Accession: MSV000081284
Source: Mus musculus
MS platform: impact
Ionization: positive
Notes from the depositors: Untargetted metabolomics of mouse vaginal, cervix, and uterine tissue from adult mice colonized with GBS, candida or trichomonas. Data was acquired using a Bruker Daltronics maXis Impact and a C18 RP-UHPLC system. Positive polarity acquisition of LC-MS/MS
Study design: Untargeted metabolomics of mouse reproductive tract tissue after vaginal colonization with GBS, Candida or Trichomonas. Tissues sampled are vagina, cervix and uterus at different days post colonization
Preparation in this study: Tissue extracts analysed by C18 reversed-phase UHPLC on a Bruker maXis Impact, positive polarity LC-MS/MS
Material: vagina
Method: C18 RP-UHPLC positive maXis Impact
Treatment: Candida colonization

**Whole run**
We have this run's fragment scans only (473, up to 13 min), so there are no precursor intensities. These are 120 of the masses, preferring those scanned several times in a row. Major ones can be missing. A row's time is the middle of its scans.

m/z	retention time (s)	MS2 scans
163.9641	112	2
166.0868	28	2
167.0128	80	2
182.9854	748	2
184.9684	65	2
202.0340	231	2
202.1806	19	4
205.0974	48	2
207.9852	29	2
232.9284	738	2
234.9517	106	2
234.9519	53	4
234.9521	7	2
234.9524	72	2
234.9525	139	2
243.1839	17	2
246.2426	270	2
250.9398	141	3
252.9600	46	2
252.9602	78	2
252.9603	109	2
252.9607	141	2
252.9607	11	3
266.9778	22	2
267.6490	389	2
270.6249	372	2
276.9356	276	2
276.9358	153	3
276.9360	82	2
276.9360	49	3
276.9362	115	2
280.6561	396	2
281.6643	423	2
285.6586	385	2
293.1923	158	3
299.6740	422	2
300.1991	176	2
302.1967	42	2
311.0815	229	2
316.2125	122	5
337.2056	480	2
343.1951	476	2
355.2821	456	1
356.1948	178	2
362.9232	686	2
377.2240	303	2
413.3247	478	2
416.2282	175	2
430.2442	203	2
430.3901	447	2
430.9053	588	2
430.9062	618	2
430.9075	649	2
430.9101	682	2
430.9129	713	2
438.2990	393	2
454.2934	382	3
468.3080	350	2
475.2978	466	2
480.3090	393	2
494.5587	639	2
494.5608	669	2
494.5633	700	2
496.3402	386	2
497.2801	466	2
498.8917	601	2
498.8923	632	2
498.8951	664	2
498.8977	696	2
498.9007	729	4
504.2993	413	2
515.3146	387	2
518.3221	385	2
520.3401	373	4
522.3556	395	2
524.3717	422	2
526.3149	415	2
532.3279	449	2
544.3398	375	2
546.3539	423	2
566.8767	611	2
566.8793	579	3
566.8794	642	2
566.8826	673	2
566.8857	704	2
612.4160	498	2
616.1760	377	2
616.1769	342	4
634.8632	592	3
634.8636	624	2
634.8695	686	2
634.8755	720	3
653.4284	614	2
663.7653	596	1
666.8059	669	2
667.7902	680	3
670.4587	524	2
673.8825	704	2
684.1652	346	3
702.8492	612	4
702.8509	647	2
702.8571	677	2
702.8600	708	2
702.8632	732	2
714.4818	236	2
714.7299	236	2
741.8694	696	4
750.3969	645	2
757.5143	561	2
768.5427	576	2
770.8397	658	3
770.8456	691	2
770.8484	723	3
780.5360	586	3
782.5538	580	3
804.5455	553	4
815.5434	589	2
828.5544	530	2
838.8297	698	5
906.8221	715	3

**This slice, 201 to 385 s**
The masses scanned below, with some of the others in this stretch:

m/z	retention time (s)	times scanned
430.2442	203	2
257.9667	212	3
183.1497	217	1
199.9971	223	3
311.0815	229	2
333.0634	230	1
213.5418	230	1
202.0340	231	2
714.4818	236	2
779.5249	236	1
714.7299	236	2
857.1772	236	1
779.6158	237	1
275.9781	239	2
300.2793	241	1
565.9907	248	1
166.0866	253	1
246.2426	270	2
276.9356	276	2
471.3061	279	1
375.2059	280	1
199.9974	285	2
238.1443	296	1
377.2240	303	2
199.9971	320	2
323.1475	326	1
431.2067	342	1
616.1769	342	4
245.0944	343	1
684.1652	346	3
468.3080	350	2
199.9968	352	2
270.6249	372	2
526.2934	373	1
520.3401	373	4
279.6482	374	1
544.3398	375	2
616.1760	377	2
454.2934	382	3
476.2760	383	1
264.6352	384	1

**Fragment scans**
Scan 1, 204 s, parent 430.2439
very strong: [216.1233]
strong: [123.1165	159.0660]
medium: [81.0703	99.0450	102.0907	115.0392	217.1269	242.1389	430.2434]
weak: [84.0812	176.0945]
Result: [M+H]+ of C21H35NO8, probably COC(=O)CCC(=O)OCCN1C(C)(C)CC(OC(=O)CCC(=O)OC)CC1(C)C. Confidence 0.78.
Possible structures for C21H35NO8 [M+H]+ (probability): COC(=O)CCC(=O)OCCN1C(C)(C)CC(OC(=O)CCC(=O)OC)CC1(C)C, p=78% | something else, p=22%
Fragment ions: 81.0703: C6H9+ | 99.0450: C5H7O2+ | 102.0907: C5H12NO+ | 115.0392: C5H7O3+ from *C(=O)CCC(=O)OC | 123.1165: C9H15+ | 159.0660: C7H11O4+ from *CCOC(=O)CCC(=O)OC | 216.1233: C10H18NO4+ | 242.1389: C12H20NO4+ | 430.2434: C21H36NO8+ (precursor)

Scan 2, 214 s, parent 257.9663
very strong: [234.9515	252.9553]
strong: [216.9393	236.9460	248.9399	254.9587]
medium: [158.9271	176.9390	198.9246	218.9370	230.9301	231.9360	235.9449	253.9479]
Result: Reads as inorganic or metal-containing ion. Confidence 0.80.

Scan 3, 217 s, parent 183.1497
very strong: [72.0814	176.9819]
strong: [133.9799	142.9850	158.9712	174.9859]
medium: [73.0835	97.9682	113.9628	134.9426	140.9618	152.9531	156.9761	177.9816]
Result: Best ion formula, uncertain: C10H19N2O+. Some main peaks are unassigned, so the spectrum may be mixed.

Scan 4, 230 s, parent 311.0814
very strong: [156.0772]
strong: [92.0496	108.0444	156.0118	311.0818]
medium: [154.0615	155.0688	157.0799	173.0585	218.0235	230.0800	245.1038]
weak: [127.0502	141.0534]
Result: [M+H]+ of C12H14N4O4S, probably Sulfadimethoxine, COc1cc(NS(=O)(=O)c2ccc(N)cc2)nc(OC)n1. Confidence 0.79.
Possible structures for C12H14N4O4S [M+H]+ (probability): Sulfadimethoxine, COc1cc(NS(=O)(=O)c2ccc(N)cc2)nc(OC)n1, p=79% | sulphamoprine, COc1cc(OC)nc(NS(=O)(=O)c2ccc(N)cc2)n1, p=9% | Sulfadoxine, COc1ncnc(NS(=O)(=O)c2ccc(N)cc2)c1OC, p=5% | something else, p=7%
Fragment ions: 92.0496: C6H6N+ from *c1ccc(N)cc1 | 108.0444: C6H6NO+ | 154.0615: C6H8N3O2+ from *Nc1cc(OC)nc(OC)n1 | 156.0118: C6H6NO2S+ from *S(=O)(=O)c1ccc(N)cc1 | 156.0772: C6H10N3O2+ from *Nc1cc(OC)nc(OC)n1 | 218.0235: C6H8N3O4S+ from *S(=O)(=O)Nc1cc(OC)nc(OC)n1 | 245.1038: C12H13N4O2+ | 311.0818: C12H15N4O4S+ (precursor)

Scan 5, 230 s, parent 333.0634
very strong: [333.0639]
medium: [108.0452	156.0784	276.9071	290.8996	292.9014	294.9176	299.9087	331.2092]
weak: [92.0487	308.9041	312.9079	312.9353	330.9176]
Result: Elutes with scan 4, and together they fit one molecule, C12H14N4O4S, as [M+H]+ there and [M+Na]+ here. The ion is then C12H14N4NaO4S+.

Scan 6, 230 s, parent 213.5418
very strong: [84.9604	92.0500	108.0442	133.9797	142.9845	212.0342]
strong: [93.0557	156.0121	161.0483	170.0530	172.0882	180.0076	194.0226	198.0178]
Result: No confident match or formula.

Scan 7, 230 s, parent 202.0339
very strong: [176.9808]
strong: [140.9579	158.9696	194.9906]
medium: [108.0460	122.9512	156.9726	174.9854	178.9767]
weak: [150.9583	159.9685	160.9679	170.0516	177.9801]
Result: Reads as inorganic or metal-containing ion. Confidence 0.80.

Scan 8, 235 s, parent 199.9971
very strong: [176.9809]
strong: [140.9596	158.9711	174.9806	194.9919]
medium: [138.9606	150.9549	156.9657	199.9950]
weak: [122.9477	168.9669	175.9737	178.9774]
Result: Reads as inorganic or metal-containing ion. Confidence 0.80.

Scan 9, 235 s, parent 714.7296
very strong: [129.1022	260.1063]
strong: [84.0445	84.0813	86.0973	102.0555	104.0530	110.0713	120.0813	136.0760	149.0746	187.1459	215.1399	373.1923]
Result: Small ions: 120.0813 C8H10N+, 102.0555 C4H8NO2+, 86.0973 C5H12N+, 84.0813 C5H10N+, 84.0445 C4H6NO+.

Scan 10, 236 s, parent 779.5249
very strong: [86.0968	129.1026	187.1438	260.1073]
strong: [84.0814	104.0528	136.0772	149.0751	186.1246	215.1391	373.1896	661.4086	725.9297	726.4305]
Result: Small ions: 129.1026 C6H13N2O+, 86.0968 C5H12N+, 84.0814 C5H10N+.

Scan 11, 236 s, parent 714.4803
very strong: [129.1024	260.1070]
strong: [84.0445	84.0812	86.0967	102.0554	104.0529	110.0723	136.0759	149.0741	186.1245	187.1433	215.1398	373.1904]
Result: Small ions: 102.0554 C4H8NO2+, 86.0967 C5H12N+, 84.0812 C5H10N+, 84.0445 C4H6NO+.

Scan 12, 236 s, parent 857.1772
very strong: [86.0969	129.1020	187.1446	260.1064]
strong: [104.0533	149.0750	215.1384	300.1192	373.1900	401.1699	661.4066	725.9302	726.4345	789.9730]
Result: Small ions: 86.0969 C5H12N+.

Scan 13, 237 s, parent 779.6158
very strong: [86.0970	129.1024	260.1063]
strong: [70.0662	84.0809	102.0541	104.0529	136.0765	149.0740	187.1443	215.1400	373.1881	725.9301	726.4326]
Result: Small ions: 136.0765 C8H10NO+, 102.0541 C4H8NO2+, 86.0970 C5H12N+, 84.0809 C5H10N+, 70.0662 C4H8N+.

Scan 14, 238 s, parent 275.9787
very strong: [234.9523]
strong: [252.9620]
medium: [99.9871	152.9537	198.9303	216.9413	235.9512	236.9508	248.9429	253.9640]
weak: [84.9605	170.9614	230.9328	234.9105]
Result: Reads as inorganic or metal-containing ion. Confidence 0.80.

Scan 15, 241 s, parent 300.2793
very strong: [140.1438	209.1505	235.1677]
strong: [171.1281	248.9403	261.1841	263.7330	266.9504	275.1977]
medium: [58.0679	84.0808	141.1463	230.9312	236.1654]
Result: Small ions: 84.0808 C5H10N+.

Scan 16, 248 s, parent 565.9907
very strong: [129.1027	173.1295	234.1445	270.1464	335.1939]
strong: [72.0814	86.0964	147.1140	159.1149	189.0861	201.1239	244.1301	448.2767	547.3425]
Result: Small ions: 129.1027 C6H13N2O+, 86.0964 C5H12N+, 72.0814 C4H10N+.

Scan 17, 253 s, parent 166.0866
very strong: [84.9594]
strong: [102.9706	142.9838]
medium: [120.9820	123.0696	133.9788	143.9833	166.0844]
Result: Best ion formula, uncertain: C9H12NO2+. This scan alone may not settle the call. Some main peaks are unassigned, so the spectrum may be mixed.

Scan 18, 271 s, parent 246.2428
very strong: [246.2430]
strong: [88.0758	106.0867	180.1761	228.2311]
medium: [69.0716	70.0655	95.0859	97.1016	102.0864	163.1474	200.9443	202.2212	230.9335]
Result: The ion is C14H32NO2+. This scan alone may not settle the call. Confidence 0.98.
Fragment ions: 95.0859: C7H11+ | 97.1016: C7H13+ | 228.2311: C14H30NO+ | 246.2430: C14H32NO2+ (precursor)

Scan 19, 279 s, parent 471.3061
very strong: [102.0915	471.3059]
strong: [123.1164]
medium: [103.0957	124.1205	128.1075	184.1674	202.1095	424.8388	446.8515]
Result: C24H43N2O7+; most likely C24H42N2O7 as [M+H]+. No structure assigned. Confidence 0.77.
Fragment ions: 102.0915: C5H12NO+ | 123.1164: C9H15+ | 128.1075: C7H14NO+ | 471.3059: C24H43N2O7+ (precursor)

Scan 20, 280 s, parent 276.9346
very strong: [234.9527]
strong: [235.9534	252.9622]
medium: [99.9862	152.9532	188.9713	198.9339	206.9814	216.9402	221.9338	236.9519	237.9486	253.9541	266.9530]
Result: Reads as inorganic or metal-containing ion. Confidence 0.80.

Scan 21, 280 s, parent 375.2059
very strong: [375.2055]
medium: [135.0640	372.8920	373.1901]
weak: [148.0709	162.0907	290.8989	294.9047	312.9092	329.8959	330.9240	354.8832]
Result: Best ion formula, uncertain: C24H27N2O2+. This scan alone may not settle the call.

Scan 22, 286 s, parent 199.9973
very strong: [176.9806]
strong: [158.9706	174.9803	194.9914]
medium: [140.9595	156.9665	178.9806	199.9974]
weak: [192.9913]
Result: Reads as inorganic or metal-containing ion. Confidence 0.80.

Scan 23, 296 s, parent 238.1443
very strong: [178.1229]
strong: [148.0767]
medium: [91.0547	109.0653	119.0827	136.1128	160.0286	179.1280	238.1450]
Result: C13H20NO3+; most likely C13H19NO3 as [M+H]+. No structure assigned. Confidence 0.85.
Fragment ions: 91.0547: C7H7+ | 109.0653: C7H9O+ | 136.1128: C9H14N+ | 148.0767: C9H10NO+ | 178.1229: C11H16NO+ | 238.1450: C13H20NO3+ (precursor)

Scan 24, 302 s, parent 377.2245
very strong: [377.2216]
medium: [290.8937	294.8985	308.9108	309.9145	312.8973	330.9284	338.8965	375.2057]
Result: Best ion formula, uncertain: C24H29N2O2+. This scan alone may not settle the call.

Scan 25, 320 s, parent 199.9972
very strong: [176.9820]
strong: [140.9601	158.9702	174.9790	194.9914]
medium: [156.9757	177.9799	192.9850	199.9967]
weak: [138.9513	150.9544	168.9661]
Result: Reads as inorganic or metal-containing ion. Confidence 0.80.

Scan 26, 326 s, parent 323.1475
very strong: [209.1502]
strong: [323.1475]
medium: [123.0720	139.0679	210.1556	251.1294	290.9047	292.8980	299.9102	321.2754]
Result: Best ion formula, uncertain: C15H24NaO6+. This scan alone may not settle the call. Confidence 0.90.
Fragment ions: 209.1502: C11H22NaO2+ | 251.1294: C14H19O4+ | 323.1475: C15H24NaO6+ (precursor)

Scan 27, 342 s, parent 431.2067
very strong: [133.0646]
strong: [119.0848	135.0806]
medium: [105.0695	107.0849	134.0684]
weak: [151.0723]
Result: Best ion formula, uncertain: C24H31O7+. Confidence 0.58.
Fragment ions: 105.0695: C8H9+ | 107.0849: C8H11+ | 119.0848: C9H11+ | 133.0646: C9H9O+ | 135.0806: C9H11O+

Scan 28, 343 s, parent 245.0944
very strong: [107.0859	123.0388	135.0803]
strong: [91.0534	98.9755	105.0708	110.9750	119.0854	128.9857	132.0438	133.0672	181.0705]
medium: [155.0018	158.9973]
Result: Small ions: 119.0854 C9H11+, 107.0859 C8H11+, 105.0708 C8H9+.

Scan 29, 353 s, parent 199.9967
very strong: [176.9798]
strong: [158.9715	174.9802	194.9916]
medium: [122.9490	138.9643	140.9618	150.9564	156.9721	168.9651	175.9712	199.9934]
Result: Reads as inorganic or metal-containing ion. Confidence 0.80.

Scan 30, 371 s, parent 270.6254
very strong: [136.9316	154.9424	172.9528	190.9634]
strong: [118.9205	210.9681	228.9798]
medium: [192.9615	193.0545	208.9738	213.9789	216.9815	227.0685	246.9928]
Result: Reads as inorganic or metal-containing ion. Confidence 0.80.

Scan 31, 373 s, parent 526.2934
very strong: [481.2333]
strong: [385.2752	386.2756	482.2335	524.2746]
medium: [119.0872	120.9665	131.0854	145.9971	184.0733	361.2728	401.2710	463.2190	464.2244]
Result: The ion is C27H45NO7P+. This scan alone may not settle the call. Confidence 0.98.
Fragment ions: 131.0854: C10H11+ | 184.0733: C5H15NO4P+ | 361.2728: C23H37O3+ | 385.2752: C25H37O3+ | 401.2710: C25H37O4+ | 481.2333: C25H38O7P+ | 482.2335: C24H37NO7P+

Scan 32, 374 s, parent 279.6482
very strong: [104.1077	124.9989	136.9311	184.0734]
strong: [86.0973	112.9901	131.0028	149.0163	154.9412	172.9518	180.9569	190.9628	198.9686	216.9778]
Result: Unassigned.

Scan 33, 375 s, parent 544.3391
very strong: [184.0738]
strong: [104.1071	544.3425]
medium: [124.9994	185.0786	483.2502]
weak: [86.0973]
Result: Probably LPC 20:4, C28H50NO7P, as [M+H]+. Confidence 0.73.
Fragment ions: 104.1071: C5H14NO+ | 124.9994: C2H6O4P+ | 184.0738: C5H15NO4P+ | 544.3425: C28H51NO7P+ (precursor)

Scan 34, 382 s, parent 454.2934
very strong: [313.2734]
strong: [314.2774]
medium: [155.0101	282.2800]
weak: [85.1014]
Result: lysophosphatidylethanolamine; LPE 16:0; C21H44NO7P; [M+H]+.
Fragment ions: 155.0101: C3H8O5P+ | 282.2800: C18H36NO+ | 313.2734: C19H37O3+

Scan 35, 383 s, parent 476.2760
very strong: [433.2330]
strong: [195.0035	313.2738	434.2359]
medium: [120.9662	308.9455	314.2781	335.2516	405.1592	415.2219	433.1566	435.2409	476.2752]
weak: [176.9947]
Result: Appears at about the same time as scan 34, and the two masses fit one molecule, C21H44NO7P, as [M+H]+ there and [M+Na]+ here. Probably LPE 16:0, C21H44NO7P, as [M+Na]+. This scan alone may not settle the call. Confidence 0.70.
Fragment ions: 195.0035: C3H9NaO6P+ | 313.2738: C19H37O3+ | 415.2219: C19H37NaO6P+ | 433.2330: C19H39NaO7P+ | 476.2752: C21H44NNaO7P+ (precursor)

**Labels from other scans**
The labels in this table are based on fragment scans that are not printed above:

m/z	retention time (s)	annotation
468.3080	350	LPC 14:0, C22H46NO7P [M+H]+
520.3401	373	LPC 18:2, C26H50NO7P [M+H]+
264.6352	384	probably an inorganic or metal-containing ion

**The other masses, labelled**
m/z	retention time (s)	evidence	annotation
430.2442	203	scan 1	likely COC(=O)CCC(=O)OCCN1C(C)(C)CC(OC(=O)CCC(=O)OC)CC1(C)C, C21H35NO8 [M+H]+, usually a lab contaminant
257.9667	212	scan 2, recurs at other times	probably an inorganic or metal-containing ion (perhaps background, or a peak's tail)
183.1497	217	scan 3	tentatively C10H19N2O+ (the spectrum may be mixed)
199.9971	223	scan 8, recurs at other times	probably an inorganic or metal-containing ion (perhaps background, or a peak's tail)
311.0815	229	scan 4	likely Sulfadimethoxine, C12H14N4O4S [M+H]+, often an added standard
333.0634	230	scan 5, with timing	probably [M+Na]+ of the molecule that gives 311.0815 (likely Sulfadimethoxine), often an added standard
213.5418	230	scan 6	unassigned
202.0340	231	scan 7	probably an inorganic or metal-containing ion
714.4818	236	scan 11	unassigned
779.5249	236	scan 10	unassigned
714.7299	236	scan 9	unassigned
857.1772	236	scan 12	unassigned
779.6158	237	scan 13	unassigned
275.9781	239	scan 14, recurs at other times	probably an inorganic or metal-containing ion (perhaps background, or a peak's tail)
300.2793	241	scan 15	unassigned
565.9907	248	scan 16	unassigned
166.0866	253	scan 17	tentatively C9H12NO2+ (the spectrum may be mixed)
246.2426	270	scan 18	probably C14H32NO2+
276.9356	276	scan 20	probably an inorganic or metal-containing ion
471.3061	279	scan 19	probably C24H42N2O7 [M+H]+
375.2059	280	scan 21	tentatively C24H27N2O2+
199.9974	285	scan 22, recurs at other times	probably an inorganic or metal-containing ion (perhaps background, or a peak's tail)
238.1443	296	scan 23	probably C13H19NO3 [M+H]+
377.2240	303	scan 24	tentatively C24H29N2O2+
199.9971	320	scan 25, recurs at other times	probably an inorganic or metal-containing ion (perhaps background, or a peak's tail)
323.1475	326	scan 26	tentatively C15H24NaO6+
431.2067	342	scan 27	tentatively C24H31O7+
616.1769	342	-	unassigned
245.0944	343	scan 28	unassigned
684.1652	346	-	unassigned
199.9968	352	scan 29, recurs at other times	probably an inorganic or metal-containing ion (perhaps background, or a peak's tail)
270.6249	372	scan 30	probably an inorganic or metal-containing ion
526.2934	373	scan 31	probably C27H45NO7P+
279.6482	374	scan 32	unassigned
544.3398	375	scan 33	likely LPC 20:4, C28H50NO7P [M+H]+
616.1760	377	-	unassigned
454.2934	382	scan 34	LPE 16:0, C21H44NO7P [M+H]+
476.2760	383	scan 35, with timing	probably [M+Na]+ of the molecule that gives 454.2934 (LPE 16:0)

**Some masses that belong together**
- At 229 s, 2 masses probably come from one molecule, likely Sulfadimethoxine (C12H14N4O4S), often an added standard: 311.0815 [M+H]+ and 333.0634 [M+Na]+.
- At 382 s, 2 masses probably come from one molecule, LPE 16:0 (C21H44NO7P): 454.2934 [M+H]+ and 476.2760 [M+Na]+.